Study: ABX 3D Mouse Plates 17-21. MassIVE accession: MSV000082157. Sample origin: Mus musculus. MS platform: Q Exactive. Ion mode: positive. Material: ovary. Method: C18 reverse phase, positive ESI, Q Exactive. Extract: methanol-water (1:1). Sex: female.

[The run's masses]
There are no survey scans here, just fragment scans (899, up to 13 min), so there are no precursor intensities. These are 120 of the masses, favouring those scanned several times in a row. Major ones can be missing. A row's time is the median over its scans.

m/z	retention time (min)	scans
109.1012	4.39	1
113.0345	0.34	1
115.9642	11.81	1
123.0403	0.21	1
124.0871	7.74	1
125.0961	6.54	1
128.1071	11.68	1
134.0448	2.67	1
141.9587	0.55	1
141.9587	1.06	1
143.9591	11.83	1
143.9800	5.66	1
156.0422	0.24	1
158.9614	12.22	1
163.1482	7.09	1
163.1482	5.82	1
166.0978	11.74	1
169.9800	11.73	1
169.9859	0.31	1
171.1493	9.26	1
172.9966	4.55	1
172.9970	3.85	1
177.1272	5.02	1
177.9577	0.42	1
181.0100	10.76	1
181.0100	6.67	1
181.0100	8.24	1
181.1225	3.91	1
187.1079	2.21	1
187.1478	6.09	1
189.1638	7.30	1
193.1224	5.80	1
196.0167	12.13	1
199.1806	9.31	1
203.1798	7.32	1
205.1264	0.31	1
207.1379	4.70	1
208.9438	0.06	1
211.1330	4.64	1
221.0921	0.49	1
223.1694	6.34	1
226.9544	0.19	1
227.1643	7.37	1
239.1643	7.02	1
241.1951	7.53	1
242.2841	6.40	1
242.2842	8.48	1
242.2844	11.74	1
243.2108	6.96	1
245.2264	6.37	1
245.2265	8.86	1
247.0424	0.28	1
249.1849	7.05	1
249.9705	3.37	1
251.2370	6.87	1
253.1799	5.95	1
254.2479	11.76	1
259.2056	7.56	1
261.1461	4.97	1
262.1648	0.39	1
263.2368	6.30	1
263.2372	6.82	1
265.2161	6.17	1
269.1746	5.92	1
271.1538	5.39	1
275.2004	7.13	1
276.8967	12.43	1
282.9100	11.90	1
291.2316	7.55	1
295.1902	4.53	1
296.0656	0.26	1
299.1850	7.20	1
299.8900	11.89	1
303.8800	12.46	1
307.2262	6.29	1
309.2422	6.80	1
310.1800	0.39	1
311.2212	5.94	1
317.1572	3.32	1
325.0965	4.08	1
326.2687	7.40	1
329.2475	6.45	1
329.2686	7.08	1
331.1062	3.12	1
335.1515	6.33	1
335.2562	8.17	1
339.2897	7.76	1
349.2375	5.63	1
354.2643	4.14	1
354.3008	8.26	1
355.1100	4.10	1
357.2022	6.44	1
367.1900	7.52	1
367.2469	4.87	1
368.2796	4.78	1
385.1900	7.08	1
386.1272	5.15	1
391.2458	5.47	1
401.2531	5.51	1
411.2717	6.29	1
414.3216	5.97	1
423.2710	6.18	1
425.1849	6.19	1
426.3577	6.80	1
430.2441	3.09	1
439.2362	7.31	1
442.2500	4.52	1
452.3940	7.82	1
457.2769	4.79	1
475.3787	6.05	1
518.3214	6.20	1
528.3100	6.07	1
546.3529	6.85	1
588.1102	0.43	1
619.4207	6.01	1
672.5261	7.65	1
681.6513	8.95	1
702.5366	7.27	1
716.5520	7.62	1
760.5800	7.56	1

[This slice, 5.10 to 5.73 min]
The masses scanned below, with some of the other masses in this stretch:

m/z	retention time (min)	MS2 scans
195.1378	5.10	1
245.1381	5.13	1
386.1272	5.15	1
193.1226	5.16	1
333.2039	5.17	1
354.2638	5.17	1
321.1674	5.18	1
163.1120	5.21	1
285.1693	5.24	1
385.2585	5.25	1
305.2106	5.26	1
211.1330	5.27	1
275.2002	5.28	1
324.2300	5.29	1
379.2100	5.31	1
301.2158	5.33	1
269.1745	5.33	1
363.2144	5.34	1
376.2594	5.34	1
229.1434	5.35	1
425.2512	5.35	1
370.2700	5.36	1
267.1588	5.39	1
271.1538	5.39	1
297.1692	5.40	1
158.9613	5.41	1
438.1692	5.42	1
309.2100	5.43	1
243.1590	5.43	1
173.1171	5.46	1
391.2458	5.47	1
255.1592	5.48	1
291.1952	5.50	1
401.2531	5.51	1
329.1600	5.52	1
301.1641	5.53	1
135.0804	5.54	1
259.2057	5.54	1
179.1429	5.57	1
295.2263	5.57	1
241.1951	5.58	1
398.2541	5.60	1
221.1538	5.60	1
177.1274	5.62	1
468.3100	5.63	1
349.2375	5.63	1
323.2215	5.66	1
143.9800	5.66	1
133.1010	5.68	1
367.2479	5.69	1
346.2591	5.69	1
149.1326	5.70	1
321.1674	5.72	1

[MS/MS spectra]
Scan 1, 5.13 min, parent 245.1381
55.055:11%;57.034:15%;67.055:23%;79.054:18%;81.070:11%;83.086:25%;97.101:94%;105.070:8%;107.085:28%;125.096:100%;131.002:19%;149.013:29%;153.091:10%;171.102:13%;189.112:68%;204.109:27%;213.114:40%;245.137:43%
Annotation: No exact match. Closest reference: Diethyl 2-methyl-3-oxosuccinate, CCOC(=O)C(=O)C(C)C(=O)OCC ([M+H]+ 203.0914), shifted by +42.0470 (+C3H6). (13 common, 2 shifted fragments) So [M+H]+ of C12H20O5. The formula is firmer than the structure.
Peaks: 245.137: C12H21O5+ (precursor) | 189.112: C9H17O4+ (C3H4O lost) | 171.102: C9H15O3+ (C3H6O2 lost) | 153.091: C9H13O2+ (C3H8O3 lost) | 125.096: C8H13O+ | 107.085: C8H11+ | 97.101: C7H13+ | 83.086: C6H11+ | 81.070: C6H9+ | 79.054: C6H7+ | 67.055: C5H7+ | 57.034: C3H5O+ | 55.055: C4H7+

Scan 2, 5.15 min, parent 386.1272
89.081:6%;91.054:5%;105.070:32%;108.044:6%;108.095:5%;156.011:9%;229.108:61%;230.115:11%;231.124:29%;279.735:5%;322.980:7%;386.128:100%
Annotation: Ion C18H20N5O3S+, likely [M+H]+ of C18H19N5O3S; structure open. Confidence 0.94.
Peaks: 386.128: C18H20N5O3S+ (precursor) | 231.124: C12H15N4O+ | 230.115: C12H14N4O+• | 229.108: C12H13N4O+ | 156.011: C6H6NO2S+ | 108.044: C6H6NO+ | 105.070: C8H9+ | 91.054: C7H7+

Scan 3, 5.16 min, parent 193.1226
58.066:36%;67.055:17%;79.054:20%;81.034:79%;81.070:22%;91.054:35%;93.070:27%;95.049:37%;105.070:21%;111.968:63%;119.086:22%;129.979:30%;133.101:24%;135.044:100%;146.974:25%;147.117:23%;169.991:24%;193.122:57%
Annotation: Ion formula C12H17O2+; adduct and structure open. Confidence 0.98.
Peaks: 193.122: C12H17O2+ (precursor) | 147.117: C11H15+ (CH2O2 lost) | 135.044: C8H7O2+ (C4H10 lost) | 133.101: C10H13+ (C2H4O2 lost) | 119.086: C9H11+ (C3H6O2 lost) | 105.070: C8H9+ (C4H8O2 lost) | 95.049: C6H7O+ (C6H10O lost) | 93.070: C7H9+ | 91.054: C7H7+ | 81.070: C6H9+ | 81.034: C5H5O+ | 79.054: C6H7+ | 67.055: C5H7+
Structure candidates for C12H18O3 [M+H-H2O]+, most likely first: 2-furan-octanoic acid, O=C(O)CCCCCCCc1ccco1 (0.46) | Jasmonic acid, CCC=CCC1C(=O)CCC1CC(=O)O (0.05) | not listed (0.49)

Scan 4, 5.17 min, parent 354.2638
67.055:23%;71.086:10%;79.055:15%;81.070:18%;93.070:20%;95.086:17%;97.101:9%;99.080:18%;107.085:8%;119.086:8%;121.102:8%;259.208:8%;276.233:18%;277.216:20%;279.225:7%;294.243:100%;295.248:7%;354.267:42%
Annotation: Ion formula C20H36NO4+; adduct and structure open. Confidence 1.00.
Peaks: 354.267: C20H36NO4+ (precursor) | 294.243: C18H32NO2+ (C2H4O2 lost) | 277.216: C18H29O2+ (C2H7NO2 lost) | 276.233: C18H30NO+ (C2H6O3 lost) | 121.102: C9H13+ | 119.086: C9H11+ | 107.085: C8H11+ | 99.080: C6H11O+ | 97.101: C7H13+ | 95.086: C7H11+ | 93.070: C7H9+ | 81.070: C6H9+ | 79.055: C6H7+ | 71.086: C5H11+ | 67.055: C5H7+

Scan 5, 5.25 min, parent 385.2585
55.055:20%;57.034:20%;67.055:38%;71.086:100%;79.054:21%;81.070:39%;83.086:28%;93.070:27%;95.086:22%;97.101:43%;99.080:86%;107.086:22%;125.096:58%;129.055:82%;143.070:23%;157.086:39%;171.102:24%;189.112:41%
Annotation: Ion formula probably C21H37O6+. Confidence 0.89.
Peaks: 189.112: C9H17O4+ | 171.102: C9H15O3+ | 157.086: C8H13O3+ | 143.070: C7H11O3+ | 129.055: C6H9O3+ | 125.096: C8H13O+ | 107.086: C8H11+ | 99.080: C6H11O+ | 97.101: C7H13+ | 95.086: C7H11+ | 93.070: C7H9+ | 83.086: C6H11+ | 81.070: C6H9+ | 79.054: C6H7+ | 71.086: C5H11+ | 67.055: C5H7+ | 57.034: C3H5O+ | 55.055: C4H7+

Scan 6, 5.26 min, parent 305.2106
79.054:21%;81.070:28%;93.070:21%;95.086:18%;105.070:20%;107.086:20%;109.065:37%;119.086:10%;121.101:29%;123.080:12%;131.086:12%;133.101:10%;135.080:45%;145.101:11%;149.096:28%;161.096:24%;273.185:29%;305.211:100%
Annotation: Ion formula C19H29O3+; adduct and structure open. Confidence 0.99.
Peaks: 305.211: C19H29O3+ (precursor) | 273.185: C18H25O2+ (CH4O lost) | 161.096: C11H13O+ | 149.096: C10H13O+ | 145.101: C11H13+ | 135.080: C9H11O+ | 133.101: C10H13+ | 131.086: C10H11+ | 123.080: C8H11O+ | 121.101: C9H13+ | 119.086: C9H11+ | 109.065: C7H9O+ | 107.086: C8H11+ | 105.070: C8H9+ | 95.086: C7H11+ | 93.070: C7H9+ | 81.070: C6H9+ | 79.054: C6H7+
Structure candidates for C19H28O3 [M+H]+, most likely first: CCC#CCC1C(=O)C=CC1CCCCCCCC(=O)OC (0.10) | methyl 12-hexa-1,3-dienoxydodeca-6,9,11-trienoate, CCC=CC=COC=CC=CCC=CCCCCC(=O)OC (0.04) | not listed (0.86)

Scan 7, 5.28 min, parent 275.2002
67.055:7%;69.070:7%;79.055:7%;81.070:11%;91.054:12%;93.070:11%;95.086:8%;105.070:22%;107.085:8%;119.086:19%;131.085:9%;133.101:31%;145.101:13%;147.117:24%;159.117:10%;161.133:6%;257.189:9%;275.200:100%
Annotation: Ion formula C18H27O2+; adduct and structure open. Confidence 1.00. Likely class: Fatty Acyls.
Peaks: 275.200: C18H27O2+ (precursor) | 257.189: C18H25O+ (H2O lost) | 161.133: C12H17+ | 159.117: C12H15+ | 147.117: C11H15+ | 145.101: C11H13+ | 133.101: C10H13+ | 131.085: C10H11+ | 119.086: C9H11+ | 107.085: C8H11+ | 105.070: C8H9+ | 95.086: C7H11+ | 93.070: C7H9+ | 91.054: C7H7+ | 81.070: C6H9+ | 79.055: C6H7+ | 69.070: C5H9+ | 67.055: C5H7+

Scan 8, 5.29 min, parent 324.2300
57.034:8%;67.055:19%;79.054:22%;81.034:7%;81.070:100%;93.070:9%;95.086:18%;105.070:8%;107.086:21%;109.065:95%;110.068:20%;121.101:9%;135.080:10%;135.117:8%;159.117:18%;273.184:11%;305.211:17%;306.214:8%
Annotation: Fragments with one fitting formula: 159.117 C12H15+, 135.117 C10H15+, 135.080 C9H11O+, 121.101 C9H13+, 109.065 C7H9O+, 107.086 C8H11+, 105.070 C8H9+, 95.086 C7H11+, 93.070 C7H9+, 81.070 C6H9+, 81.034 C5H5O+, 79.054 C6H7+, 67.055 C5H7+, 57.034 C3H5O+. Formula: undetermined. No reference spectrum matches. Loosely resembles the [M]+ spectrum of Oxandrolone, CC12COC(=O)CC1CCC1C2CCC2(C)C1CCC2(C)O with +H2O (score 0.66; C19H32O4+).

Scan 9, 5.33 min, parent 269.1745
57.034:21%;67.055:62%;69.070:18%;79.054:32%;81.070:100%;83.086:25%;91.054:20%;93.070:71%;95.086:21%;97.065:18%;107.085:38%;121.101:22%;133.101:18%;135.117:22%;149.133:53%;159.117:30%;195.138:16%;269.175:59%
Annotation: Ion formula C15H25O4+; adduct and structure open. Confidence 1.00.
Peaks: 269.175: C15H25O4+ (precursor) | 195.138: C12H19O2+ (C3H6O2 lost) | 159.117: C12H15+ | 149.133: C11H17+ | 135.117: C10H15+ | 133.101: C10H13+ | 121.101: C9H13+ | 107.085: C8H11+ | 97.065: C6H9O+ | 95.086: C7H11+ | 93.070: C7H9+ | 91.054: C7H7+ | 83.086: C6H11+ | 81.070: C6H9+ | 79.054: C6H7+ | 69.070: C5H9+ | 67.055: C5H7+ | 57.034: C3H5O+

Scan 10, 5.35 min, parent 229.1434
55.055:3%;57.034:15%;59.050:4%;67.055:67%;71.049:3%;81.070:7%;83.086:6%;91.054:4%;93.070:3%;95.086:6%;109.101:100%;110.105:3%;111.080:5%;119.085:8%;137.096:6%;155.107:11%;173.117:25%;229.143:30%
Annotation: Ion C12H21O4+, likely [M+H]+ of C12H20O4; structure open. Confidence 0.96.
Peaks: 229.143: C12H21O4+ (precursor) | 173.117: C9H17O3+ (C3H4O lost) | 155.107: C9H15O2+ (C3H6O2 lost) | 137.096: C9H13O+ (C3H8O3 lost) | 119.085: C9H11+ | 111.080: C7H11O+ | 109.101: C8H13+ | 95.086: C7H11+ | 83.086: C6H11+ | 81.070: C6H9+ | 67.055: C5H7+ | 59.050: C3H7O+ | 57.034: C3H5O+

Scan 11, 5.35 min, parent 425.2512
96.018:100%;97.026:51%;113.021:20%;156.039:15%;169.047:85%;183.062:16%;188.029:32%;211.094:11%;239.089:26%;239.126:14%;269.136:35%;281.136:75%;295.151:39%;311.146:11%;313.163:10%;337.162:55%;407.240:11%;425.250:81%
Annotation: Ion C21H38NaO7+, likely [M+Na]+ of C21H38O7; structure open. Confidence 0.92.
Peaks: 425.250: C21H38NaO7+ (precursor) | 407.240: C21H36NaO6+ (H2O lost) | 337.162: C16H26NaO6+ (C5H12O lost) | 313.163: C14H26NaO6+ | 311.146: C14H24NaO6+ | 295.151: C14H24NaO5+ | 281.136: C13H22NaO5+ | 269.136: C12H22NaO5+ | 239.126: C11H20NaO4+ | 239.089: C10H16NaO5+ | 211.094: C9H16NaO4+ | 183.062: C7H12NaO4+ | 169.047: C6H10NaO4+ | 113.021: C3H6NaO3+ | 97.026: C3H6NaO2+

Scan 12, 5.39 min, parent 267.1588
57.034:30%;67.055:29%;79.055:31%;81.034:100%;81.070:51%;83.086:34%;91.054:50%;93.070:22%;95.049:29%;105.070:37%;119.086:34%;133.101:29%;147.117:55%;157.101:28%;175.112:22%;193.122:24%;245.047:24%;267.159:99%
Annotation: Ion C15H23O4+, likely [M+H]+ of C15H22O4; structure open. Confidence 0.74.
Peaks: 267.159: C15H23O4+ (precursor) | 193.122: C12H17O2+ (C3H6O2 lost) | 175.112: C12H15O+ (C3H8O3 lost) | 157.101: C12H13+ | 147.117: C11H15+ | 133.101: C10H13+ | 119.086: C9H11+ | 105.070: C8H9+ | 95.049: C6H7O+ | 93.070: C7H9+ | 91.054: C7H7+ | 83.086: C6H11+ | 81.070: C6H9+ | 81.034: C5H5O+ | 79.055: C6H7+ | 67.055: C5H7+ | 57.034: C3H5O+
Structure candidates for C15H22O4 [M+H]+, most likely first: O=C(CCCCCCCc1ccco1)OCC1CO1 (in silico) (0.14) | not listed (0.86)

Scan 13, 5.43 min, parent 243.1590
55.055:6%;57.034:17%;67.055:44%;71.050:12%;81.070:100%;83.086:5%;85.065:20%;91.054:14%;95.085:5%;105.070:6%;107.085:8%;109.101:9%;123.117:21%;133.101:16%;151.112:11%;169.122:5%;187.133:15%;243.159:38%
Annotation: Ion formula C13H23O4+; adduct and structure open. Confidence 1.00.
Peaks: 243.159: C13H23O4+ (precursor) | 187.133: C10H19O3+ (C3H4O lost) | 169.122: C10H17O2+ (C3H6O2 lost) | 151.112: C10H15O+ (C3H8O3 lost) | 133.101: C10H13+ | 123.117: C9H15+ | 109.101: C8H13+ | 107.085: C8H11+ | 105.070: C8H9+ | 95.085: C7H11+ | 91.054: C7H7+ | 85.065: C5H9O+ | 83.086: C6H11+ | 81.070: C6H9+ | 71.050: C4H7O+ | 67.055: C5H7+ | 57.034: C3H5O+ | 55.055: C4H7+
Structure candidates for C13H22O4 [M+H]+, most likely first: O=C(CCCCCCCC1CO1)OCC1CO1 (in silico) (0.08) | not listed (0.92)

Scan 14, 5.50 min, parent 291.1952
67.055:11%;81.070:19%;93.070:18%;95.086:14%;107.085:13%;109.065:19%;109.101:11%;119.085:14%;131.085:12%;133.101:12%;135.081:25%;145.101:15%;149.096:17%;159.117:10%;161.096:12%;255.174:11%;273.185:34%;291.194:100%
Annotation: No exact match. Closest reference: FA 18:2;O3 ([M+H-2H2O]+ 293.2111), shifted by -2.0157 (-H2). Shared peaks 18, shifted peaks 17. Ion formula C18H27O3+. Treat the relationship as a lead only.
Peaks: 291.194: C18H27O3+ (precursor) | 273.185: C18H25O2+ (H2O lost) | 255.174: C18H23O+ (2 H2O lost) | 161.096: C11H13O+ | 159.117: C12H15+ | 149.096: C10H13O+ | 145.101: C11H13+ | 135.081: C9H11O+ | 133.101: C10H13+ | 131.085: C10H11+ | 119.085: C9H11+ | 109.101: C8H13+ | 109.065: C7H9O+ | 107.085: C8H11+ | 95.086: C7H11+ | 93.070: C7H9+ | 81.070: C6H9+ | 67.055: C5H7+

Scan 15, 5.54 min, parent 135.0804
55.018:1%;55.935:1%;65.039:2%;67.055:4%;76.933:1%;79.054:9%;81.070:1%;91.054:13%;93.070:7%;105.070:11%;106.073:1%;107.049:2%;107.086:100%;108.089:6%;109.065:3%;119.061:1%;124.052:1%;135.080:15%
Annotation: Ion formula C9H11O+; adduct and structure open. Confidence 1.00. Likely class: Benzene and substituted derivatives.
Peaks: 135.080: C9H11O+ (precursor) | 107.086: C8H11+ (CO lost) | 105.070: C8H9+ (CH2O lost) | 93.070: C7H9+ (C2H2O lost) | 91.054: C7H7+ (C2H4O lost) | 79.054: C6H7+ (C3H4O lost)

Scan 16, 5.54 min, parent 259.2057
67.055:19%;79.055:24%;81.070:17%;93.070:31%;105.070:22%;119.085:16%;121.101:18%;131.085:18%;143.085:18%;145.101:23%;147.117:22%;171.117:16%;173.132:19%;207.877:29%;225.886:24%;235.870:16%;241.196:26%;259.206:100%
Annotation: Ion formula C18H27O+; adduct and structure open. Confidence 1.00.
Peaks: 259.206: C18H27O+ (precursor) | 241.196: C18H25+ (H2O lost) | 173.132: C13H17+ (C5H10O lost) | 171.117: C13H15+ (C5H12O lost) | 147.117: C11H15+ | 145.101: C11H13+ | 143.085: C11H11+ | 131.085: C10H11+ | 121.101: C9H13+ | 119.085: C9H11+ | 105.070: C8H9+ | 93.070: C7H9+ | 81.070: C6H9+ | 79.055: C6H7+ | 67.055: C5H7+

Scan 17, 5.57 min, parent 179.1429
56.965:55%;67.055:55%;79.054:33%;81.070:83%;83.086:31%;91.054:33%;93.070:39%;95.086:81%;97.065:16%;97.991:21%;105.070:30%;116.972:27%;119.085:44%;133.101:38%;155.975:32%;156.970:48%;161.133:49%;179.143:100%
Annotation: Ion formula C12H19O+; adduct and structure open. Confidence 0.99.
Peaks: 179.143: C12H19O+ (precursor) | 161.133: C12H17+ (H2O lost) | 133.101: C10H13+ (C2H6O lost) | 119.085: C9H11+ (C3H8O lost) | 105.070: C8H9+ (C4H10O lost) | 97.065: C6H9O+ (C6H10 lost) | 95.086: C7H11+ (C5H8O lost) | 93.070: C7H9+ (C5H10O lost) | 91.054: C7H7+ (C5H12O lost) | 83.086: C6H11+ (C6H8O lost) | 81.070: C6H9+ (C6H10O lost) | 79.054: C6H7+ | 67.055: C5H7+

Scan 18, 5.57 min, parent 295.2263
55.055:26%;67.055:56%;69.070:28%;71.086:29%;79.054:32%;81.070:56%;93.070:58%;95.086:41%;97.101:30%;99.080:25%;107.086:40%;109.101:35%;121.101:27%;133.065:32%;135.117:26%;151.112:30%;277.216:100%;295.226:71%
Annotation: Ion formula C18H31O3+; adduct and structure open. Confidence 1.00.
Peaks: 295.226: C18H31O3+ (precursor) | 277.216: C18H29O2+ (H2O lost) | 151.112: C10H15O+ | 135.117: C10H15+ | 133.065: C9H9O+ | 121.101: C9H13+ | 109.101: C8H13+ | 107.086: C8H11+ | 99.080: C6H11O+ | 97.101: C7H13+ | 95.086: C7H11+ | 93.070: C7H9+ | 81.070: C6H9+ | 79.054: C6H7+ | 71.086: C5H11+ | 69.070: C5H9+ | 67.055: C5H7+ | 55.055: C4H7+

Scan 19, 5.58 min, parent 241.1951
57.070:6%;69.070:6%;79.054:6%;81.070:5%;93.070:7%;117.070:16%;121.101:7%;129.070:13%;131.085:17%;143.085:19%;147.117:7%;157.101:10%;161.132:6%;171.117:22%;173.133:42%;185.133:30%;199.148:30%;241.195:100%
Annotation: Ion formula C18H25+; adduct and structure open. Confidence 0.99.
Peaks: 241.195: C18H25+ (precursor) | 199.148: C15H19+ (C3H6 lost) | 185.133: C14H17+ (C4H8 lost) | 173.133: C13H17+ (C5H8 lost) | 171.117: C13H15+ (C5H10 lost) | 161.132: C12H17+ (C6H8 lost) | 157.101: C12H13+ (C6H12 lost) | 147.117: C11H15+ (C7H10 lost) | 143.085: C11H11+ (C7H14 lost) | 131.085: C10H11+ | 129.070: C10H9+ | 121.101: C9H13+ | 117.070: C9H9+ | 93.070: C7H9+ | 81.070: C6H9+ | 79.054: C6H7+ | 69.070: C5H9+ | 57.070: C4H9+

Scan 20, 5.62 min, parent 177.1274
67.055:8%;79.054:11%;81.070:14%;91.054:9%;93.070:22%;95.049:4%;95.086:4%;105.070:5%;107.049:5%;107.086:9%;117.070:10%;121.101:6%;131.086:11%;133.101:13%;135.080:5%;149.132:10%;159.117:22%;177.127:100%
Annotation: Ion formula C12H17O+; adduct and structure open. Confidence 1.00.
Peaks: 177.127: C12H17O+ (precursor) | 159.117: C12H15+ (H2O lost) | 149.132: C11H17+ (CO lost) | 135.080: C9H11O+ (C3H6 lost) | 133.101: C10H13+ (C2H4O lost) | 131.086: C10H11+ (C2H6O lost) | 121.101: C9H13+ (C3H4O lost) | 117.070: C9H9+ (C3H8O lost) | 107.086: C8H11+ (C4H6O lost) | 107.049: C7H7O+ (C5H10 lost) | 105.070: C8H9+ (C4H8O lost) | 95.086: C7H11+ (C5H6O lost) | 95.049: C6H7O+ (C6H10 lost) | 93.070: C7H9+ (C5H8O lost) | 91.054: C7H7+ (C5H10O lost) | 81.070: C6H9+ (C6H8O lost) | 79.054: C6H7+ (C6H10O lost) | 67.055: C5H7+

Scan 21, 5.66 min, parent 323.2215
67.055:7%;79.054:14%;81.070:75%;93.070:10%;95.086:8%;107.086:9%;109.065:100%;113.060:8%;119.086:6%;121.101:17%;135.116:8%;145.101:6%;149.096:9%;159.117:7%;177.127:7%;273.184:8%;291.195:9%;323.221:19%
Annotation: Ion formula C19H31O4+; adduct and structure open. Confidence 0.99.
Peaks: 323.221: C19H31O4+ (precursor) | 291.195: C18H27O3+ (CH4O lost) | 273.184: C18H25O2+ | 177.127: C12H17O+ | 159.117: C12H15+ | 149.096: C10H13O+ | 145.101: C11H13+ | 135.116: C10H15+ | 121.101: C9H13+ | 119.086: C9H11+ | 113.060: C6H9O2+ | 109.065: C7H9O+ | 107.086: C8H11+ | 95.086: C7H11+ | 93.070: C7H9+ | 81.070: C6H9+ | 79.054: C6H7+ | 67.055: C5H7+
Structure candidates for C19H30O4 [M+H]+, most likely first: CCC1=C(C=CC(O)CCCCCCCC(=O)OC)CCC1=O (0.06) | CCC1C=CC(=O)C1C=CC(O)CCCCCCCC(=O)OC (0.04) | not listed (0.90)

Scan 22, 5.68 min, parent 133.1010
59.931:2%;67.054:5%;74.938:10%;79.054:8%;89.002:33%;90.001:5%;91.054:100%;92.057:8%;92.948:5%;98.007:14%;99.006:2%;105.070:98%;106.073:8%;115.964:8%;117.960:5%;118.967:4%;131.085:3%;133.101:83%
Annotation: Ion formula C10H13+; adduct and structure open. Confidence 1.00.
Peaks: 133.101: C10H13+ (precursor) | 105.070: C8H9+ (C2H4 lost) | 91.054: C7H7+ (C3H6 lost) | 79.054: C6H7+ (C4H6 lost) | 67.054: C5H7+ (C5H6 lost)

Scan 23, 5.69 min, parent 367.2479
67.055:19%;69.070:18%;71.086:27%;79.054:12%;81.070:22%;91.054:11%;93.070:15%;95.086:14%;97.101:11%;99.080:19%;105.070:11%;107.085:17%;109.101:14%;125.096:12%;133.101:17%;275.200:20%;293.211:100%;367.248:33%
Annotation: Ion formula C21H35O5+; adduct and structure open. Confidence 0.96.
Peaks: 367.248: C21H35O5+ (precursor) | 293.211: C18H29O3+ (C3H6O2 lost) | 275.200: C18H27O2+ (C3H8O3 lost) | 133.101: C10H13+ | 125.096: C8H13O+ | 109.101: C8H13+ | 107.085: C8H11+ | 105.070: C8H9+ | 99.080: C6H11O+ | 97.101: C7H13+ | 95.086: C7H11+ | 93.070: C7H9+ | 91.054: C7H7+ | 81.070: C6H9+ | 79.054: C6H7+ | 71.086: C5H11+ | 69.070: C5H9+ | 67.055: C5H7+

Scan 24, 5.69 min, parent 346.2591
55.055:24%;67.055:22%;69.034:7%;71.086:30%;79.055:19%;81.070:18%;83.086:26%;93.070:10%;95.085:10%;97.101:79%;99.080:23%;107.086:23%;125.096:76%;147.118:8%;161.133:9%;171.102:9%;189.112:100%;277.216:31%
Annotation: Ion formula C18H36NO5+; adduct and structure open. Confidence 0.91.
Peaks: 189.112: C9H17O4+ | 171.102: C9H15O3+ | 161.133: C12H17+ | 125.096: C8H13O+ | 107.086: C8H11+ | 99.080: C6H11O+ | 97.101: C7H13+ | 95.085: C7H11+ | 93.070: C7H9+ | 83.086: C6H11+ | 81.070: C6H9+ | 79.055: C6H7+ | 71.086: C5H11+ | 69.034: C4H5O+ | 67.055: C5H7+ | 55.055: C4H7+

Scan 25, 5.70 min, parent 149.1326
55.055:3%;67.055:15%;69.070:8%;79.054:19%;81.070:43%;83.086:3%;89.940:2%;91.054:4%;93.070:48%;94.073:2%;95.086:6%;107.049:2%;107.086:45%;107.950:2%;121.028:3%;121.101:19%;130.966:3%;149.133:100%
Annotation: Ion formula C11H17+; adduct and structure open. Confidence 1.00.
Peaks: 149.133: C11H17+ (precursor) | 121.101: C9H13+ (C2H4 lost) | 107.086: C8H11+ (C3H6 lost) | 95.086: C7H11+ (C4H6 lost) | 93.070: C7H9+ (C4H8 lost) | 91.054: C7H7+ (C4H10 lost) | 83.086: C6H11+ (C5H6 lost) | 81.070: C6H9+ (C5H8 lost) | 79.054: C6H7+ (C5H10 lost) | 69.070: C5H9+ (C6H8 lost) | 67.055: C5H7+ (C6H10 lost) | 55.055: C4H7+ (C7H10 lost)

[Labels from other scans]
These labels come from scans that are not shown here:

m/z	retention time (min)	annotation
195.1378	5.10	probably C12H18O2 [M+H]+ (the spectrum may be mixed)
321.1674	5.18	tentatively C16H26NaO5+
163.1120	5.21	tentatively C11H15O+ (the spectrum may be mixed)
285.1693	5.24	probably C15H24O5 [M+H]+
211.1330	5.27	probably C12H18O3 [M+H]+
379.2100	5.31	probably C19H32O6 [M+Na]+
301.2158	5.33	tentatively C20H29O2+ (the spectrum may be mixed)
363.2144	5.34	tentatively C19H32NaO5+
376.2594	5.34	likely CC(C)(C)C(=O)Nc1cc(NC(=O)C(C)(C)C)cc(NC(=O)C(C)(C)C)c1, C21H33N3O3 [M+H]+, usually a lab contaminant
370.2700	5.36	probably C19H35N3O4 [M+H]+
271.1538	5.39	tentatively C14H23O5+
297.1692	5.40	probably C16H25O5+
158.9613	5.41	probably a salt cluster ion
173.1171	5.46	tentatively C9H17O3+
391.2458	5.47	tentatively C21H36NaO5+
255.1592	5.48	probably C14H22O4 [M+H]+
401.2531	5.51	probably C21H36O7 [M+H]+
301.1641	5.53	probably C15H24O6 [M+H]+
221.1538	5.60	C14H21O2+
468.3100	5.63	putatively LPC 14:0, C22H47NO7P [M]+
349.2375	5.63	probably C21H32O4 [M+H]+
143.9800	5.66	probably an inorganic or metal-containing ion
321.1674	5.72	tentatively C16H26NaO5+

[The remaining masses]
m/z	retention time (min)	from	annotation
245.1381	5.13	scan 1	probably C12H20O5 [M+H]+
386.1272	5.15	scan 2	probably C18H19N5O3S [M+H]+
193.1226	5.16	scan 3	C12H17O2+
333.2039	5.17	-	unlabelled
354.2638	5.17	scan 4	C20H36NO4+
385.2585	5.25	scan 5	tentatively C21H37O6+
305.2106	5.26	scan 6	C19H29O3+
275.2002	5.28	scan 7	C18H27O2+
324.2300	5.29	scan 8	unlabelled
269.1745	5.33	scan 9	C15H25O4+
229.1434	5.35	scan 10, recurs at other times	probably C12H20O4 [M+H]+ (perhaps background, or a peak's tail)
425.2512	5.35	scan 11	probably C21H38O7 [M+Na]+
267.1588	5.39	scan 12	probably C15H22O4 [M+H]+
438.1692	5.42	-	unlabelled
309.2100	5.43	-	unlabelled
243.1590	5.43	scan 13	C13H23O4+
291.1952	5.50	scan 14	C18H27O3+
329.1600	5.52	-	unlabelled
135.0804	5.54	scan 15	C9H11O+
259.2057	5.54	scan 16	C18H27O+
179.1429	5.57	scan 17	C12H19O+
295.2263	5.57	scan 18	C18H31O3+
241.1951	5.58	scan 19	C18H25+
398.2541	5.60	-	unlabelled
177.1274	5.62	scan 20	C12H17O+
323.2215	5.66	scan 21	C19H31O4+
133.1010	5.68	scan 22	C10H13+
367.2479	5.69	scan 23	C21H35O5+
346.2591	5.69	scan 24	C18H36NO5+
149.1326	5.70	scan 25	C11H17+